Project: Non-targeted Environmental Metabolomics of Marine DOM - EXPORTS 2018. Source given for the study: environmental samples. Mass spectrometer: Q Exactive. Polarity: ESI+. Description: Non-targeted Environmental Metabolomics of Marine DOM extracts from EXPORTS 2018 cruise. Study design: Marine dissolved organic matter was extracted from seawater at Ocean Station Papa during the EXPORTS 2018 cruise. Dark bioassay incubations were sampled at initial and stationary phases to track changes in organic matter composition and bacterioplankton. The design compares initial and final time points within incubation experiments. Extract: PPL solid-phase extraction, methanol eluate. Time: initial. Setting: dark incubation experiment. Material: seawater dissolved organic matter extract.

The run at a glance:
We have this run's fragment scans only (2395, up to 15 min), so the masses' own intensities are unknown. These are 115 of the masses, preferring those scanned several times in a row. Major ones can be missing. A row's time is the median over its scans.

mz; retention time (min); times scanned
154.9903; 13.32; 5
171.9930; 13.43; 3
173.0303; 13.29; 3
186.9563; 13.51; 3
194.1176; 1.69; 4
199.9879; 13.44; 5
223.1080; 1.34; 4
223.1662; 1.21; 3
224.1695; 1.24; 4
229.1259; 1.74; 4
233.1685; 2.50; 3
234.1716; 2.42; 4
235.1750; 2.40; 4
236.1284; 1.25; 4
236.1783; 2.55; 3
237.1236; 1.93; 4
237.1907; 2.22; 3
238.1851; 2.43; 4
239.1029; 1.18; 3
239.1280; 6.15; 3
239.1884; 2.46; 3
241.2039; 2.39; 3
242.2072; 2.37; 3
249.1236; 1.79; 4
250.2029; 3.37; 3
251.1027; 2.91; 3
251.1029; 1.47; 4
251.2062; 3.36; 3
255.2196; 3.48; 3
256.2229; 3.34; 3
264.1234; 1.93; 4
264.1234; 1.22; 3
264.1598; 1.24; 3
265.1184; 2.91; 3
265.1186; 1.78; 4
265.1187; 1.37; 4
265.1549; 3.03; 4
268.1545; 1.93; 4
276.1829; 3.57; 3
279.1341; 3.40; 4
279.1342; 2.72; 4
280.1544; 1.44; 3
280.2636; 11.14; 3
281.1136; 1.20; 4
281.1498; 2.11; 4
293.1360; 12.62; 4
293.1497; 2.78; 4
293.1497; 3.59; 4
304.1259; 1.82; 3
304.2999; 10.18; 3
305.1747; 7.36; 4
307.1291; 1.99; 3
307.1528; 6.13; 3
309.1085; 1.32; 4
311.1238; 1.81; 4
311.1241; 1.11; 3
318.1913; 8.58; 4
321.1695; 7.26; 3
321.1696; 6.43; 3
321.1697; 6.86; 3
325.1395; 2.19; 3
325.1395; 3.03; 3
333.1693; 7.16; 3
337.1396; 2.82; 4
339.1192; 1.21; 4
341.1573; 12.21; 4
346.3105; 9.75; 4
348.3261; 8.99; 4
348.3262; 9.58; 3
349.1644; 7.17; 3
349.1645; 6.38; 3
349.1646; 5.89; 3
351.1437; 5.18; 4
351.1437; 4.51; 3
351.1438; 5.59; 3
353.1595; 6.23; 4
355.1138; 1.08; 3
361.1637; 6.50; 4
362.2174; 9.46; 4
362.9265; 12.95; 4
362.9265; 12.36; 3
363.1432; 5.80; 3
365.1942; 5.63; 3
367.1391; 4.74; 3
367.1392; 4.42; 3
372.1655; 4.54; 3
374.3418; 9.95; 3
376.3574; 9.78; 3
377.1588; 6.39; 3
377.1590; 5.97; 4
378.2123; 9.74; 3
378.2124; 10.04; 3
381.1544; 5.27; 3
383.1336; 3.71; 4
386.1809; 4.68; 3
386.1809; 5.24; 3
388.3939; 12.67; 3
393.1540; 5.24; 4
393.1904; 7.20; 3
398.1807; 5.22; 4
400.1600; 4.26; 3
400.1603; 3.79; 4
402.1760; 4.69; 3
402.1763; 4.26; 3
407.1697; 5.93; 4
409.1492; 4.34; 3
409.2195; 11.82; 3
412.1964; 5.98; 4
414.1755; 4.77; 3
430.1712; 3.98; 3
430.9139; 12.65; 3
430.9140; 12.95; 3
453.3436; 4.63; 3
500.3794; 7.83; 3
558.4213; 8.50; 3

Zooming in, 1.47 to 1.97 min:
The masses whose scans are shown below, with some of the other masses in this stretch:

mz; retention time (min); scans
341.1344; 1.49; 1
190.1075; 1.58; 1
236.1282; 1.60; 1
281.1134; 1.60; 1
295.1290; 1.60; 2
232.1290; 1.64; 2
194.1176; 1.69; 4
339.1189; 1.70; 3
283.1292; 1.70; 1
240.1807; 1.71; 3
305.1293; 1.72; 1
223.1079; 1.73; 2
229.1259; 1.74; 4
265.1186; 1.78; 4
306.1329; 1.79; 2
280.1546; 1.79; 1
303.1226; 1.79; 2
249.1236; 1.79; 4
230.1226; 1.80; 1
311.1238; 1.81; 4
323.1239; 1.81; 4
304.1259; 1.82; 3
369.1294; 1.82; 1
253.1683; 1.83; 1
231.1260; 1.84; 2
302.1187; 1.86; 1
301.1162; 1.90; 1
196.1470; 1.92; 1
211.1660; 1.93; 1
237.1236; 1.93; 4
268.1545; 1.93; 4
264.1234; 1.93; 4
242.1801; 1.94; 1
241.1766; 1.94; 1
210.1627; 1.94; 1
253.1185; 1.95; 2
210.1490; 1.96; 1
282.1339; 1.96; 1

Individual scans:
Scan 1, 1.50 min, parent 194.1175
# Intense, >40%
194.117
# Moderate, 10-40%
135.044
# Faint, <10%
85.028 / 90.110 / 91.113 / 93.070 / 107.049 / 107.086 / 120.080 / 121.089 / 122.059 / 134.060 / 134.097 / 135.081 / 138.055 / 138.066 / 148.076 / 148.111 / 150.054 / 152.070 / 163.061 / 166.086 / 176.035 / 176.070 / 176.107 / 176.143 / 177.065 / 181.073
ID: The ion is C11H16NO2+. Confidence 0.98.
Peak formulas, by exact mass:
  m/z 194.117 C11H16NO2+ precursor
  m/z 176.107 C11H14NO+ (loss of H2O)
  m/z 166.086 C9H12NO2+ (loss of C2H4)
  m/z 152.070 C8H10NO2+ (loss of C3H6)
  m/z 150.054 C8H8NO2+ (loss of C3H8)
  m/z 148.111 C10H14N+ (loss of CH2O2)
  m/z 148.076 C9H10NO+ (loss of C2H6O)
  m/z 135.081 C9H11O+ (loss of C2H5NO)
  m/z 135.044 C8H7O2+ (loss of C3H9N)
  m/z 134.097 C9H12N+ (loss of C2H4O2)
  m/z 134.060 C8H8NO+ (loss of C3H8O)
  m/z 122.059 C7H8NO+ (loss of C4H8O)
  m/z 121.089 C8H11N+•
  m/z 120.080 C8H10N+ (loss of C3H6O2)
  m/z 107.086 C8H11+ (loss of C3H5NO2)
  m/z 107.049 C7H7O+ (loss of C4H9NO)
  m/z 93.070 C7H9+
  m/z 85.028 C4H5O2+

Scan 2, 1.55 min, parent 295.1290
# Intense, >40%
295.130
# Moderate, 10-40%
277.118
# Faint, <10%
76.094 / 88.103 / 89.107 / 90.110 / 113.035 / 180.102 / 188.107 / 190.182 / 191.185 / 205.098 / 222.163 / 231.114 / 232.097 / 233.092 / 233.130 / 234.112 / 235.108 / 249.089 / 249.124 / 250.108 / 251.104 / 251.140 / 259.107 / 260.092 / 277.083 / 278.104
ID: The ion is C14H19N2O5+. Confidence 0.99.
Peak formulas, by exact mass:
  m/z 295.130 C14H19N2O5+ precursor
  m/z 277.118 C14H17N2O4+ (loss of H2O)
  m/z 260.092 C14H14NO4+ (loss of H2O + NH3)
  m/z 259.107 C14H15N2O3+ (loss of 2 H2O)
  m/z 251.140 C13H19N2O3+ (loss of CO2)
  m/z 250.108 C13H16NO4+ (loss of CH3NO)
  m/z 249.124 C13H17N2O3+ (loss of CH2O2)
  m/z 235.108 C12H15N2O3+ (loss of C2H4O2)
  m/z 234.112 C13H16NO3+ (loss of CH3NO2)
  m/z 233.130 C13H17N2O2+ (loss of CH2O3)
  m/z 233.092 C12H13N2O3+ (loss of C2H6O2)
  m/z 232.097 C13H14NO3+ (loss of CH5NO2)
  m/z 205.098 C11H13N2O2+ (loss of C3H6O3)
  m/z 188.107 C12H14NO+
  m/z 180.102 C10H14NO2+
  m/z 113.035 C4H5N2O2+
  m/z 89.107 C4H13N2+

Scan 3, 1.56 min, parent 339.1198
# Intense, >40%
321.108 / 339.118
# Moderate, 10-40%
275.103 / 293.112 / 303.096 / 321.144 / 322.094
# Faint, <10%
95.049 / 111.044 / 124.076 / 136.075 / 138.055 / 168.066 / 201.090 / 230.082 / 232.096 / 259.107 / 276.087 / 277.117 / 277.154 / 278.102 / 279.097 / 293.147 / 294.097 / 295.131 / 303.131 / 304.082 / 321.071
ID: C15H19N2O7+; most likely C15H18N2O7 as [M+H]+. No structure assigned. Confidence 0.85.
Peak formulas, by exact mass:
  m/z 339.118 C15H19N2O7+ precursor
  m/z 321.108 C15H17N2O6+ (loss of H2O)
  m/z 304.082 C15H14NO6+ (loss of H2O + NH3)
  m/z 294.097 C14H16NO6+ (loss of CH3NO)
  m/z 279.097 C13H15N2O5+ (loss of C2H4O2)
  m/z 278.102 C14H16NO5+ (loss of CH3NO2)
  m/z 276.087 C14H14NO5+ (loss of CH5NO2)
  m/z 275.103 C14H15N2O4+ (loss of CH2O2 + H2O)
  m/z 259.107 C14H15N2O3+ (loss of CH4O4)
  m/z 232.096 C13H14NO3+
  m/z 230.082 C13H12NO3+
  m/z 201.090 C13H13O2+
  m/z 168.066 C8H10NO3+
  m/z 138.055 C7H8NO2+
  m/z 136.075 C8H10NO+
  m/z 124.076 C7H10NO+
  m/z 111.044 C6H7O2+
  m/z 95.049 C6H7O+

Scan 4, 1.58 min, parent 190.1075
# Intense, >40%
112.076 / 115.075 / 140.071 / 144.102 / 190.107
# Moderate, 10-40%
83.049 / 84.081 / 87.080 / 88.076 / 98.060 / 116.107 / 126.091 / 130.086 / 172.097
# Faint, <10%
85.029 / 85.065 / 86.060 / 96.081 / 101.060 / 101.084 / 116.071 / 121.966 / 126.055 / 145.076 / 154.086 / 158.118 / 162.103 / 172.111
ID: The ion is C8H16NO4+. Confidence 1.00.
Peak formulas, by exact mass:
  m/z 190.107 C8H16NO4+ precursor
  m/z 172.097 C8H14NO3+ (loss of H2O)
  m/z 154.086 C8H12NO2+ (loss of 2 H2O)
  m/z 144.102 C7H14NO2+ (loss of CH2O2)
  m/z 140.071 C7H10NO2+
  m/z 130.086 C6H12NO2+ (loss of C2H4O2)
  m/z 126.091 C7H12NO+ (loss of CH2O2 + H2O)
  m/z 126.055 C6H8NO2+
  m/z 116.107 C6H14NO+ (loss of C2H2O3)
  m/z 116.071 C5H10NO2+ (loss of C3H6O2)
  m/z 115.075 C6H11O2+ (loss of C2H5NO2)
  m/z 112.076 C6H10NO+ (loss of C2H6O3)
  m/z 101.060 C5H9O2+ (loss of C3H7NO2)
  m/z 98.060 C5H8NO+ (loss of C3H8O3)
  m/z 96.081 C6H10N+ (loss of C2H6O4)
  m/z 88.076 C4H10NO+
  m/z 87.080 C5H11O+
  m/z 86.060 C4H8NO+
  m/z 85.065 C5H9O+
  m/z 85.029 C4H5O2+
  m/z 84.081 C5H10N+
  m/z 83.049 C5H7O+

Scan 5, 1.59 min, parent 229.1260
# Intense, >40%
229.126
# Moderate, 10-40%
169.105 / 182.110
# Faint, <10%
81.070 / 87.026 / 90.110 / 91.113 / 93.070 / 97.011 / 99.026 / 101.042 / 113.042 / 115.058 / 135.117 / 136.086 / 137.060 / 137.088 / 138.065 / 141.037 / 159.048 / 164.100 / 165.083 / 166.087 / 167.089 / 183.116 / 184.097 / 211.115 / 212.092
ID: Tentative composition C12H21O2S+. Confidence 0.82.
Peak formulas, by exact mass:
  m/z 229.126 C12H21O2S+ precursor
  m/z 211.115 C12H19OS+ (loss of H2O)
  m/z 169.105 C10H17S+ (loss of C2H4O2)
  m/z 167.089 C10H15S+ (loss of C2H6O2)
  m/z 159.048 C7H11O2S+ (loss of C5H10)
  m/z 141.037 C7H9OS+ (loss of C5H12O)
  m/z 135.117 C10H15+ (loss of C2H6O2S)
  m/z 115.058 C6H11S+
  m/z 113.042 C6H9S+
  m/z 101.042 C5H9S+
  m/z 93.070 C7H9+

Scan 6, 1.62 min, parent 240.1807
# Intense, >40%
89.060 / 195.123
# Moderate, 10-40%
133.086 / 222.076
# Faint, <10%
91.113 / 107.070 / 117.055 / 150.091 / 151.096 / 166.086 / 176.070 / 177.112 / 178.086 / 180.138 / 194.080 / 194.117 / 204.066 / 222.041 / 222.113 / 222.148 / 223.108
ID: C10H26NO5+; most likely C10H22O5 as [M+NH4]+. No structure assigned. Confidence 0.94. Class: Organooxygen compounds.
Peak formulas, by exact mass:
  m/z 195.123 C8H19O5+ (loss of C2H7N)
  m/z 177.112 C8H17O4+
  m/z 151.096 C6H15O4+ (loss of C4H11NO)
  m/z 107.070 C4H11O3+
  m/z 89.060 C4H9O2+
Candidates for C10H22O5 [M+NH4]+, with the chance of each:
  3,6,9,12-Tetraoxatetradecan-1-ol, CCOCCOCCOCCOCCO: 43%
  not listed: 57%

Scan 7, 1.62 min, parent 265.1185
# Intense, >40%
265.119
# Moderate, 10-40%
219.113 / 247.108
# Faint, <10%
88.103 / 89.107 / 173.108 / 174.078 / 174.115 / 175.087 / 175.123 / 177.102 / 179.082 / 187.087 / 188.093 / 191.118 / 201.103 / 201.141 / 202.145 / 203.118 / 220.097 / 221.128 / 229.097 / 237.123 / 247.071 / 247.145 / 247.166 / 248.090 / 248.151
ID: The ion is C13H17N2O4+. Confidence 1.00.
Peak formulas, by exact mass:
  m/z 265.119 C13H17N2O4+ precursor
  m/z 247.108 C13H15N2O3+ (loss of H2O)
  m/z 237.123 C12H17N2O3+ (loss of CO)
  m/z 229.097 C13H13N2O2+ (loss of 2 H2O)
  m/z 221.128 C12H17N2O2+ (loss of CO2)
  m/z 220.097 C12H14NO3+ (loss of CH3NO)
  m/z 219.113 C12H15N2O2+ (loss of CH2O2)
  m/z 203.118 C12H15N2O+ (loss of CH2O3)
  m/z 201.103 C12H13N2O+ (loss of CH2O2 + H2O)
  m/z 191.118 C11H15N2O+ (loss of C2H2O3)
  m/z 187.087 C11H11N2O+ (loss of C2H6O3)
  m/z 179.082 C9H11N2O2+ (loss of C4H6O2)
  m/z 177.102 C10H13N2O+ (loss of C3H4O3)
  m/z 175.123 C11H15N2+ (loss of C2H2O4)
  m/z 175.087 C10H11N2O+ (loss of C3H6O3)
  m/z 174.115 C11H14N2+•
  m/z 173.108 C11H13N2+ (loss of C2H4O4)

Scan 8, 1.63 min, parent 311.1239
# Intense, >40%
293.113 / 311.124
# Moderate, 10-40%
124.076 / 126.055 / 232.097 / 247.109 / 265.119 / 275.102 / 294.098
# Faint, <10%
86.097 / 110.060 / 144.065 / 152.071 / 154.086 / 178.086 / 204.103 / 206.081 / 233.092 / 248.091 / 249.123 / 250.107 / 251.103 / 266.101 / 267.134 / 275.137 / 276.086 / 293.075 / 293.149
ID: C14H19N2O6+; most likely C14H18N2O6 as [M+H]+. No structure assigned. Confidence 0.75.
Peak formulas, by exact mass:
  m/z 311.124 C14H19N2O6+ precursor
  m/z 294.098 C14H16NO6+ (loss of NH3)
  m/z 293.113 C14H17N2O5+ (loss of H2O)
  m/z 276.086 C14H14NO5+ (loss of H2O + NH3)
  m/z 275.102 C14H15N2O4+ (loss of 2 H2O)
  m/z 267.134 C13H19N2O4+ (loss of CO2)
  m/z 265.119 C13H17N2O4+ (loss of CH2O2)
  m/z 251.103 C12H15N2O4+ (loss of C2H4O2)
  m/z 250.107 C13H16NO4+ (loss of CH3NO2)
  m/z 249.123 C13H17N2O3+ (loss of CH2O3)
  m/z 248.091 C13H14NO4+ (loss of CH5NO2)
  m/z 233.092 C12H13N2O3+ (loss of C2H6O3)
  m/z 232.097 C13H14NO3+ (loss of CH5NO3)
  m/z 206.081 C11H12NO3+
  m/z 204.103 C12H14NO2+
  m/z 178.086 C10H12NO2+
  m/z 154.086 C8H12NO2+
  m/z 152.071 C8H10NO2+
  m/z 144.065 C6H10NO3+
  m/z 126.055 C6H8NO2+
  m/z 124.076 C7H10NO+
  m/z 110.060 C6H8NO+
  m/z 86.097 C5H12N+

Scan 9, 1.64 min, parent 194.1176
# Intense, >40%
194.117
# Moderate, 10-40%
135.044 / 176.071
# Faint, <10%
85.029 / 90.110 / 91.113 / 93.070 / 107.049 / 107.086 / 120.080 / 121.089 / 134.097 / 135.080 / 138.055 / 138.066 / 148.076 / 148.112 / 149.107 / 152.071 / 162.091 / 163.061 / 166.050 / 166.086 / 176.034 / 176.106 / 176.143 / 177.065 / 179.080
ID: C11H16NO2+; most likely C11H15NO2 as [M+H]+. No structure assigned. Confidence 0.82.
Peak formulas, by exact mass:
  m/z 194.117 C11H16NO2+ precursor
  m/z 176.106 C11H14NO+ (loss of H2O)
  m/z 166.086 C9H12NO2+ (loss of C2H4)
  m/z 162.091 C10H12NO+ (loss of CH4O)
  m/z 148.076 C9H10NO+ (loss of C2H6O)
  m/z 138.055 C7H8NO2+ (loss of C4H8)
  m/z 135.080 C9H11O+ (loss of C2H5NO)
  m/z 135.044 C8H7O2+ (loss of C3H9N)
  m/z 134.097 C9H12N+ (loss of C2H4O2)
  m/z 121.089 C8H11N+•
  m/z 120.080 C8H10N+ (loss of C3H6O2)
  m/z 107.086 C8H11+ (loss of C3H5NO2)
  m/z 107.049 C7H7O+ (loss of C4H9NO)
  m/z 93.070 C7H9+
  m/z 85.029 C4H5O2+
Candidates for C11H15NO2 [M+H]+, with the chance of each:
  1,3-Benzodioxolylbutanamine, CCC(N)Cc1ccc2c(c1)OCO2: 8%
  CNC(C)Cc1cccc(C(=O)O)c1 (in silico): 5%
  not listed: 87%

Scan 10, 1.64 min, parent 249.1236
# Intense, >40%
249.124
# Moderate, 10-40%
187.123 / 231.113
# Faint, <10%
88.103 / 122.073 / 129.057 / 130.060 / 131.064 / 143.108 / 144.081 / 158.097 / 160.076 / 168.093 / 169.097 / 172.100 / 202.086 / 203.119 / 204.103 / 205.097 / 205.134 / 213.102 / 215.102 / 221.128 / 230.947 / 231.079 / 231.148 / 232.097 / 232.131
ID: C13H17N2O3+; most likely C13H16N2O3 as [M+H]+. No structure assigned. Confidence 0.87.
Peak formulas, by exact mass:
  m/z 249.124 C13H17N2O3+ precursor
  m/z 232.097 C13H14NO3+ (loss of NH3)
  m/z 231.113 C13H15N2O2+ (loss of H2O)
  m/z 221.128 C12H17N2O2+ (loss of CO)
  m/z 213.102 C13H13N2O+ (loss of 2 H2O)
  m/z 205.134 C12H17N2O+ (loss of CO2)
  m/z 205.097 C11H13N2O2+ (loss of C2H4O)
  m/z 204.103 C12H14NO2+ (loss of CH3NO)
  m/z 202.086 C12H12NO2+ (loss of CH5NO)
  m/z 187.123 C12H15N2+ (loss of CH2O3)
  m/z 172.100 C11H12N2+•
  m/z 169.097 C8H13N2O2+ (loss of C5H4O)
  m/z 160.076 C10H10NO+ (loss of C3H7NO2)
  m/z 158.097 C11H12N+ (loss of C2H5NO3)
  m/z 144.081 C10H10N+
  m/z 129.057 C9H7N+•

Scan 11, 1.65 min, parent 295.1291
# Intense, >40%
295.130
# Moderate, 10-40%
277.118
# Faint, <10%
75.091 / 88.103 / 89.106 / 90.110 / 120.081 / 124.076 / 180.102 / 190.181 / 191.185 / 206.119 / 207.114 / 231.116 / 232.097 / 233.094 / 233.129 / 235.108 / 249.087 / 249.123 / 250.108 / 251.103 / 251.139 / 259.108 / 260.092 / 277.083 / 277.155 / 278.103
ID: The ion is C14H19N2O5+. Confidence 0.95.
Peak formulas, by exact mass:
  m/z 295.130 C14H19N2O5+ precursor
  m/z 278.103 C14H16NO5+ (loss of NH3)
  m/z 277.118 C14H17N2O4+ (loss of H2O)
  m/z 260.092 C14H14NO4+ (loss of H2O + NH3)
  m/z 259.108 C14H15N2O3+ (loss of 2 H2O)
  m/z 251.139 C13H19N2O3+ (loss of CO2)
  m/z 251.103 C12H15N2O4+ (loss of C2H4O)
  m/z 250.108 C13H16NO4+ (loss of CH3NO)
  m/z 249.123 C13H17N2O3+ (loss of CH2O2)
  m/z 249.087 C12H13N2O4+ (loss of C2H6O)
  m/z 235.108 C12H15N2O3+ (loss of C2H4O2)
  m/z 233.129 C13H17N2O2+ (loss of CH2O3)
  m/z 232.097 C13H14NO3+ (loss of CH5NO2)
  m/z 207.114 C11H15N2O2+ (loss of C3H4O3)
  m/z 206.119 C12H16NO2+ (loss of C2H3NO3)
  m/z 180.102 C10H14NO2+
  m/z 124.076 C7H10NO+
  m/z 120.081 C8H10N+
  m/z 75.091 C3H11N2+

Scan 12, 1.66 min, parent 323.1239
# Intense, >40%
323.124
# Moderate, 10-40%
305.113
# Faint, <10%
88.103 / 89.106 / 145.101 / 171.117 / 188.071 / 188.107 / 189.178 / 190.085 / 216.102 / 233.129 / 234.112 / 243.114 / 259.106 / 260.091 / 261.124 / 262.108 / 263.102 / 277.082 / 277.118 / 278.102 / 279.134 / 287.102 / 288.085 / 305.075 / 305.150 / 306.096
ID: The ion is C15H19N2O6+. Confidence 0.99.
Peak formulas, by exact mass:
  m/z 323.124 C15H19N2O6+ precursor
  m/z 305.113 C15H17N2O5+ (loss of H2O)
  m/z 287.102 C15H15N2O4+ (loss of 2 H2O)
  m/z 279.134 C14H19N2O4+ (loss of CO2)
  m/z 278.102 C14H16NO5+ (loss of CH3NO)
  m/z 277.118 C14H17N2O4+ (loss of CH2O2)
  m/z 277.082 C13H13N2O5+ (loss of C2H6O)
  m/z 263.102 C13H15N2O4+ (loss of C2H4O2)
  m/z 262.108 C14H16NO4+ (loss of CH3NO2)
  m/z 261.124 C14H17N2O3+ (loss of CH2O3)
  m/z 234.112 C13H16NO3+ (loss of C2H3NO3)
  m/z 233.129 C13H17N2O2+ (loss of C2H2O4)
  m/z 216.102 C13H14NO2+
  m/z 188.107 C12H14NO+
  m/z 188.071 C11H10NO2+
  m/z 171.117 C13H15+
  m/z 145.101 C11H13+

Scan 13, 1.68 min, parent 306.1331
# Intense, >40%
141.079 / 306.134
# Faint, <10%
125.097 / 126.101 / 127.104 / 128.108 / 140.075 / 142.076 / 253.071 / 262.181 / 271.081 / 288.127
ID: Formula candidates: C16H20NO5+, score 0.16.

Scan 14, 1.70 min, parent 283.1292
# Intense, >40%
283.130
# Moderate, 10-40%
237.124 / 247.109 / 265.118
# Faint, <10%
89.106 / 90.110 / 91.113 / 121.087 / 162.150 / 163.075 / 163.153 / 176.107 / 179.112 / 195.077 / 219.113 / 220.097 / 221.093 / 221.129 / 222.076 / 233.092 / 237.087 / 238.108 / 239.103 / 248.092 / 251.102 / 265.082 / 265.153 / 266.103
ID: The ion is C13H19N2O5+. Confidence 1.00.
Peak formulas, by exact mass:
  m/z 283.130 C13H19N2O5+ precursor
  m/z 266.103 C13H16NO5+ (loss of NH3)
  m/z 265.118 C13H17N2O4+ (loss of H2O)
  m/z 251.102 C12H15N2O4+ (loss of CH4O)
  m/z 248.092 C13H14NO4+ (loss of H2O + NH3)
  m/z 239.103 C11H15N2O4+ (loss of C2H4O)
  m/z 238.108 C12H16NO4+ (loss of CH3NO)
  m/z 237.124 C12H17N2O3+ (loss of CH2O2)
  m/z 237.087 C11H13N2O4+ (loss of C2H6O)
  m/z 233.092 C12H13N2O3+
  m/z 222.076 C11H12NO4+ (loss of C2H7NO)
  m/z 221.129 C12H17N2O2+ (loss of CH2O3)
  m/z 221.093 C11H13N2O3+ (loss of C2H6O2)
  m/z 220.097 C12H14NO3+ (loss of CH5NO2)
  m/z 219.113 C12H15N2O2+ (loss of CH2O2 + H2O)
  m/z 195.077 C9H11N2O3+ (loss of C4H8O2)
  m/z 176.107 C11H14NO+
  m/z 163.075 C10H11O2+
  m/z 89.106 C4H13N2+

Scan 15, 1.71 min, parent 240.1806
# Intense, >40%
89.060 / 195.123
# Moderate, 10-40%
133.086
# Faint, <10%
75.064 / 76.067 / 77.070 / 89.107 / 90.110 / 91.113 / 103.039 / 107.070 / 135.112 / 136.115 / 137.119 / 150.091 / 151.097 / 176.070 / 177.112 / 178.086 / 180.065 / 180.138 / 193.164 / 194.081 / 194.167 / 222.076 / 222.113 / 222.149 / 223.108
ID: C10H26NO5+; most likely C10H22O5 as [M+NH4]+. No structure assigned. Confidence 0.93.
Peak formulas, by exact mass:
  m/z 195.123 C8H19O5+ (loss of C2H7N)
  m/z 177.112 C8H17O4+
  m/z 151.097 C6H15O4+ (loss of C4H11NO)
  m/z 107.070 C4H11O3+
  m/z 89.060 C4H9O2+
Candidates for C10H22O5 [M+NH4]+, with the chance of each:
  3,6,9,12-Tetraoxatetradecan-1-ol, CCOCCOCCOCCOCCO: 43%
  not listed: 57%

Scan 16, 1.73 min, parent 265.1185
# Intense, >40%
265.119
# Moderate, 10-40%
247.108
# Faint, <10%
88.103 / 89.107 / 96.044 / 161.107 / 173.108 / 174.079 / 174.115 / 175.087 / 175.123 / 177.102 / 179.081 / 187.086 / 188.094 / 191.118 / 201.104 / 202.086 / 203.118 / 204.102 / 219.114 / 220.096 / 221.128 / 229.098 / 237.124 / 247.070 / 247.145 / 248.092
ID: The ion is C13H17N2O4+. Confidence 1.00.
Peak formulas, by exact mass:
  m/z 265.119 C13H17N2O4+ precursor
  m/z 248.092 C13H14NO4+ (loss of NH3)
  m/z 247.108 C13H15N2O3+ (loss of H2O)
  m/z 237.124 C12H17N2O3+ (loss of CO)
  m/z 229.098 C13H13N2O2+ (loss of 2 H2O)
  m/z 221.128 C12H17N2O2+ (loss of CO2)
  m/z 220.096 C12H14NO3+ (loss of CH3NO)
  m/z 219.114 C12H15N2O2+ (loss of CH2O2)
  m/z 204.102 C12H14NO2+ (loss of CH3NO2)
  m/z 203.118 C12H15N2O+ (loss of CH2O3)
  m/z 202.086 C12H12NO2+ (loss of CH5NO2)
  m/z 191.118 C11H15N2O+ (loss of C2H2O3)
  m/z 187.086 C11H11N2O+ (loss of C2H6O3)
  m/z 179.081 C9H11N2O2+ (loss of C4H6O2)
  m/z 177.102 C10H13N2O+ (loss of C3H4O3)
  m/z 175.123 C11H15N2+ (loss of C2H2O4)
  m/z 175.087 C10H11N2O+ (loss of C3H6O3)
  m/z 173.108 C11H13N2+ (loss of C2H4O4)
  m/z 161.107 C10H13N2+
  m/z 96.044 C5H6NO+

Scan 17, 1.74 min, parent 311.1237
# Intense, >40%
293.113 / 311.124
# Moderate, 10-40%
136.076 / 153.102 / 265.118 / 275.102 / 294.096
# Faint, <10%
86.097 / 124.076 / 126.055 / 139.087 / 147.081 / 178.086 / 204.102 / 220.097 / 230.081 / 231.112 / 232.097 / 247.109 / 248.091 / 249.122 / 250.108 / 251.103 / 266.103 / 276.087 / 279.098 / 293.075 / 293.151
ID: C14H19N2O6+; most likely C14H18N2O6 as [M+H]+. No structure assigned. Confidence 0.71.
Peak formulas, by exact mass:
  m/z 311.124 C14H19N2O6+ precursor
  m/z 293.113 C14H17N2O5+ (loss of H2O)
  m/z 279.098 C13H15N2O5+ (loss of CH4O)
  m/z 276.087 C14H14NO5+ (loss of H2O + NH3)
  m/z 275.102 C14H15N2O4+ (loss of 2 H2O)
  m/z 266.103 C13H16NO5+ (loss of CH3NO)
  m/z 265.118 C13H17N2O4+ (loss of CH2O2)
  m/z 251.103 C12H15N2O4+ (loss of C2H4O2)
  m/z 250.108 C13H16NO4+ (loss of CH3NO2)
  m/z 248.091 C13H14NO4+ (loss of CH5NO2)
  m/z 232.097 C13H14NO3+ (loss of CH5NO3)
  m/z 231.112 C13H15N2O2+ (loss of CH4O4)
  m/z 230.081 C13H12NO3+
  m/z 220.097 C12H14NO3+ (loss of C2H5NO3)
  m/z 204.102 C12H14NO2+
  m/z 178.086 C10H12NO2+
  m/z 153.102 C8H13N2O+
  m/z 147.081 C10H11O+
  m/z 139.087 C7H11N2O+
  m/z 136.076 C8H10NO+
  m/z 126.055 C6H8NO2+
  m/z 124.076 C7H10NO+
  m/z 86.097 C5H12N+

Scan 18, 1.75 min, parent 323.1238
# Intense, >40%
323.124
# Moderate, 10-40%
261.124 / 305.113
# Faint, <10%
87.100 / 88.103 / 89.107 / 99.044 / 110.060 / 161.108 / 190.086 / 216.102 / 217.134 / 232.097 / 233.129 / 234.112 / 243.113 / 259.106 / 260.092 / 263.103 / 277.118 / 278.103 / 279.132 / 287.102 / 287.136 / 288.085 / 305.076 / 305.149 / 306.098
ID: The ion is C15H19N2O6+. Confidence 0.99.
Peak formulas, by exact mass:
  m/z 323.124 C15H19N2O6+ precursor
  m/z 305.113 C15H17N2O5+ (loss of H2O)
  m/z 278.103 C14H16NO5+ (loss of CH3NO)
  m/z 277.118 C14H17N2O4+ (loss of CH2O2)
  m/z 263.103 C13H15N2O4+ (loss of C2H4O2)
  m/z 261.124 C14H17N2O3+ (loss of CH2O3)
  m/z 260.092 C14H14NO4+ (loss of CH5NO2)
  m/z 259.106 C11H17NO6+•
  m/z 243.113 C14H15N2O2+ (loss of CH4O4)
  m/z 234.112 C13H16NO3+ (loss of C2H3NO3)
  m/z 233.129 C13H17N2O2+ (loss of C2H2O4)
  m/z 232.097 C13H14NO3+ (loss of C2H5NO3)
  m/z 217.134 C13H17N2O+
  m/z 216.102 C13H14NO2+
  m/z 190.086 C11H12NO2+
  m/z 161.108 C10H13N2+
  m/z 110.060 C6H8NO+
  m/z 99.044 C5H7O2+
  m/z 89.107 C4H13N2+

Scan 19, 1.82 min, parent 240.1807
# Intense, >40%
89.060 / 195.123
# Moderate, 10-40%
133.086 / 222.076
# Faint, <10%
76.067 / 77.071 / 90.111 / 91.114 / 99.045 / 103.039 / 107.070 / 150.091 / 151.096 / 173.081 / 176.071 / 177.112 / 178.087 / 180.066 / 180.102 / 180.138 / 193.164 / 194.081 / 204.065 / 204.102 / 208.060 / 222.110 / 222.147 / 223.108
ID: C10H26NO5+; most likely C10H22O5 as [M+NH4]+. No structure assigned. Confidence 0.92.
Peak formulas, by exact mass:
  m/z 195.123 C8H19O5+ (loss of C2H7N)
  m/z 177.112 C8H17O4+
  m/z 151.096 C6H15O4+ (loss of C4H11NO)
  m/z 107.070 C4H11O3+
  m/z 103.039 C4H7O3+
  m/z 89.060 C4H9O2+
Candidates for C10H22O5 [M+NH4]+, with the chance of each:
  3,6,9,12-Tetraoxatetradecan-1-ol, CCOCCOCCOCCOCCO: 43%
  not listed: 57%

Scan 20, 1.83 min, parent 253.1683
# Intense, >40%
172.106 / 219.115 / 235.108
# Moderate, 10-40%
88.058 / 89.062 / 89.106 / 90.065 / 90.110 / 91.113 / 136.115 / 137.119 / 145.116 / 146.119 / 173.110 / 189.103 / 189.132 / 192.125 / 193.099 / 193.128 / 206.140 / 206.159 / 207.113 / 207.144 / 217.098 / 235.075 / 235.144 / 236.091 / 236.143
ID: Mass differences fit NH3 to 236.143.

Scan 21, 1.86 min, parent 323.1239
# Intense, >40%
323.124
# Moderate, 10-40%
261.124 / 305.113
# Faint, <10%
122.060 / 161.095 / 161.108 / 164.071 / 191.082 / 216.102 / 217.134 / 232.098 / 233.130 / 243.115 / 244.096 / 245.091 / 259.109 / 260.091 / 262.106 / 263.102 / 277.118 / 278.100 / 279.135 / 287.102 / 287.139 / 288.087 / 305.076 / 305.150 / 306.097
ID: The ion is C15H19N2O6+. Confidence 0.99.
Peak formulas, by exact mass:
  m/z 323.124 C15H19N2O6+ precursor
  m/z 306.097 C15H16NO6+ (loss of NH3)
  m/z 305.113 C15H17N2O5+ (loss of H2O)
  m/z 288.087 C15H14NO5+ (loss of H2O + NH3)
  m/z 287.102 C15H15N2O4+ (loss of 2 H2O)
  m/z 279.135 C14H19N2O4+ (loss of CO2)
  m/z 277.118 C14H17N2O4+ (loss of CH2O2)
  m/z 263.102 C13H15N2O4+ (loss of C2H4O2)
  m/z 261.124 C14H17N2O3+ (loss of CH2O3)
  m/z 260.091 C14H14NO4+ (loss of CH5NO2)
  m/z 244.096 C14H14NO3+ (loss of CH5NO3)
  m/z 232.098 C13H14NO3+ (loss of C2H5NO3)
  m/z 217.134 C13H17N2O+
  m/z 216.102 C13H14NO2+
  m/z 191.082 C10H11N2O2+
  m/z 164.071 C9H10NO2+
  m/z 161.108 C10H13N2+
  m/z 161.095 C11H13O+
  m/z 122.060 C7H8NO+

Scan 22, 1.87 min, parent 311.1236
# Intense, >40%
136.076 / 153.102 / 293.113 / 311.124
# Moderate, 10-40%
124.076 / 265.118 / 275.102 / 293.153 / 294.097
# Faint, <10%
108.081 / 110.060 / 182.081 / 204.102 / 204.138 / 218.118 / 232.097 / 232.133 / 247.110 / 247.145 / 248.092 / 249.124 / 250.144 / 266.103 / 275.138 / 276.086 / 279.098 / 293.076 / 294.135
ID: C14H19N2O6+; most likely C14H18N2O6 as [M+H]+. No structure assigned. Confidence 0.73.
Peak formulas, by exact mass:
  m/z 311.124 C14H19N2O6+ precursor
  m/z 294.097 C14H16NO6+ (loss of NH3)
  m/z 293.113 C14H17N2O5+ (loss of H2O)
  m/z 279.098 C13H15N2O5+ (loss of CH4O)
  m/z 276.086 C14H14NO5+ (loss of H2O + NH3)
  m/z 275.102 C14H15N2O4+ (loss of 2 H2O)
  m/z 266.103 C13H16NO5+ (loss of CH3NO)
  m/z 265.118 C13H17N2O4+ (loss of CH2O2)
  m/z 249.124 C13H17N2O3+ (loss of CH2O3)
  m/z 248.092 C13H14NO4+ (loss of CH5NO2)
  m/z 232.097 C13H14NO3+ (loss of CH5NO3)
  m/z 218.118 C13H16NO2+ (loss of CH3NO4)
  m/z 204.138 C13H18NO+
  m/z 204.102 C12H14NO2+
  m/z 182.081 C9H12NO3+
  m/z 153.102 C8H13N2O+
  m/z 136.076 C8H10NO+
  m/z 124.076 C7H10NO+
  m/z 110.060 C6H8NO+
  m/z 108.081 C7H10N+

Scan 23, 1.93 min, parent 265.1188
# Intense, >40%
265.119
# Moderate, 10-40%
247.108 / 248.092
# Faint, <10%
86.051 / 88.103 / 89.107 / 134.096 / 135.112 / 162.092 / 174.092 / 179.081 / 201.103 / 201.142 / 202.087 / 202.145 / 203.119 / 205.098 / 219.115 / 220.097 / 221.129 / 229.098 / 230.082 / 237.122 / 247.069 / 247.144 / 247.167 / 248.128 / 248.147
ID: The ion is C13H17N2O4+. Confidence 0.99.
Peak formulas, by exact mass:
  m/z 265.119 C13H17N2O4+ precursor
  m/z 248.092 C13H14NO4+ (loss of NH3)
  m/z 247.108 C13H15N2O3+ (loss of H2O)
  m/z 230.082 C13H12NO3+ (loss of H2O + NH3)
  m/z 229.098 C13H13N2O2+ (loss of 2 H2O)
  m/z 221.129 C12H17N2O2+ (loss of CO2)
  m/z 220.097 C12H14NO3+ (loss of CH3NO)
  m/z 205.098 C11H13N2O2+ (loss of C2H4O2)
  m/z 203.119 C12H15N2O+ (loss of CH2O3)
  m/z 202.087 C12H12NO2+ (loss of CH5NO2)
  m/z 201.103 C12H13N2O+ (loss of CH2O2 + H2O)
  m/z 179.081 C9H11N2O2+ (loss of C4H6O2)
  m/z 174.092 C11H12NO+ (loss of C2H5NO3)
  m/z 162.092 C10H12NO+
  m/z 134.096 C9H12N+

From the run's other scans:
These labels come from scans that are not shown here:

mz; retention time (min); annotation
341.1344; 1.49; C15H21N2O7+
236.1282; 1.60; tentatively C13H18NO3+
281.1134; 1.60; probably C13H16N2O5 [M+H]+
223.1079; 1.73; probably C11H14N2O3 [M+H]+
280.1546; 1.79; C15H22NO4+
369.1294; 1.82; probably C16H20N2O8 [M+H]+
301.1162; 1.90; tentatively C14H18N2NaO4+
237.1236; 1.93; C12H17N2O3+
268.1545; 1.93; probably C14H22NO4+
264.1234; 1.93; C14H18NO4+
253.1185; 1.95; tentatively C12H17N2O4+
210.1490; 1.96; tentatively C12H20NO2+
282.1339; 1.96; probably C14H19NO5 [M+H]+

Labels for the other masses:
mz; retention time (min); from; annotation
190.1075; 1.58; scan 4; C8H16NO4+
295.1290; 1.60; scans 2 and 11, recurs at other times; C14H19N2O5+ (perhaps background, or a peak's tail)
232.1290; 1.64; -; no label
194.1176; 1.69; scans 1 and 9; probably C11H15NO2 [M+H]+
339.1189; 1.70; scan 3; probably C15H18N2O7 [M+H]+
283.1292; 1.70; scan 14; C13H19N2O5+
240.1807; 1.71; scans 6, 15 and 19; probably C10H22O5 [M+NH4]+
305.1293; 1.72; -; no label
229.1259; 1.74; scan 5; tentatively C12H21O2S+
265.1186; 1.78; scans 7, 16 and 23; C13H17N2O4+
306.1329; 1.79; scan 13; no label
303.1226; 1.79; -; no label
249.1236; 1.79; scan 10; probably C13H16N2O3 [M+H]+
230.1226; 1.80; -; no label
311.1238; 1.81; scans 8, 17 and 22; probably C14H18N2O6 [M+H]+
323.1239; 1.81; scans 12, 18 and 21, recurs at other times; C15H19N2O6+ (perhaps background, or a peak's tail)
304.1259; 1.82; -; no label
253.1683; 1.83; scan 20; no label
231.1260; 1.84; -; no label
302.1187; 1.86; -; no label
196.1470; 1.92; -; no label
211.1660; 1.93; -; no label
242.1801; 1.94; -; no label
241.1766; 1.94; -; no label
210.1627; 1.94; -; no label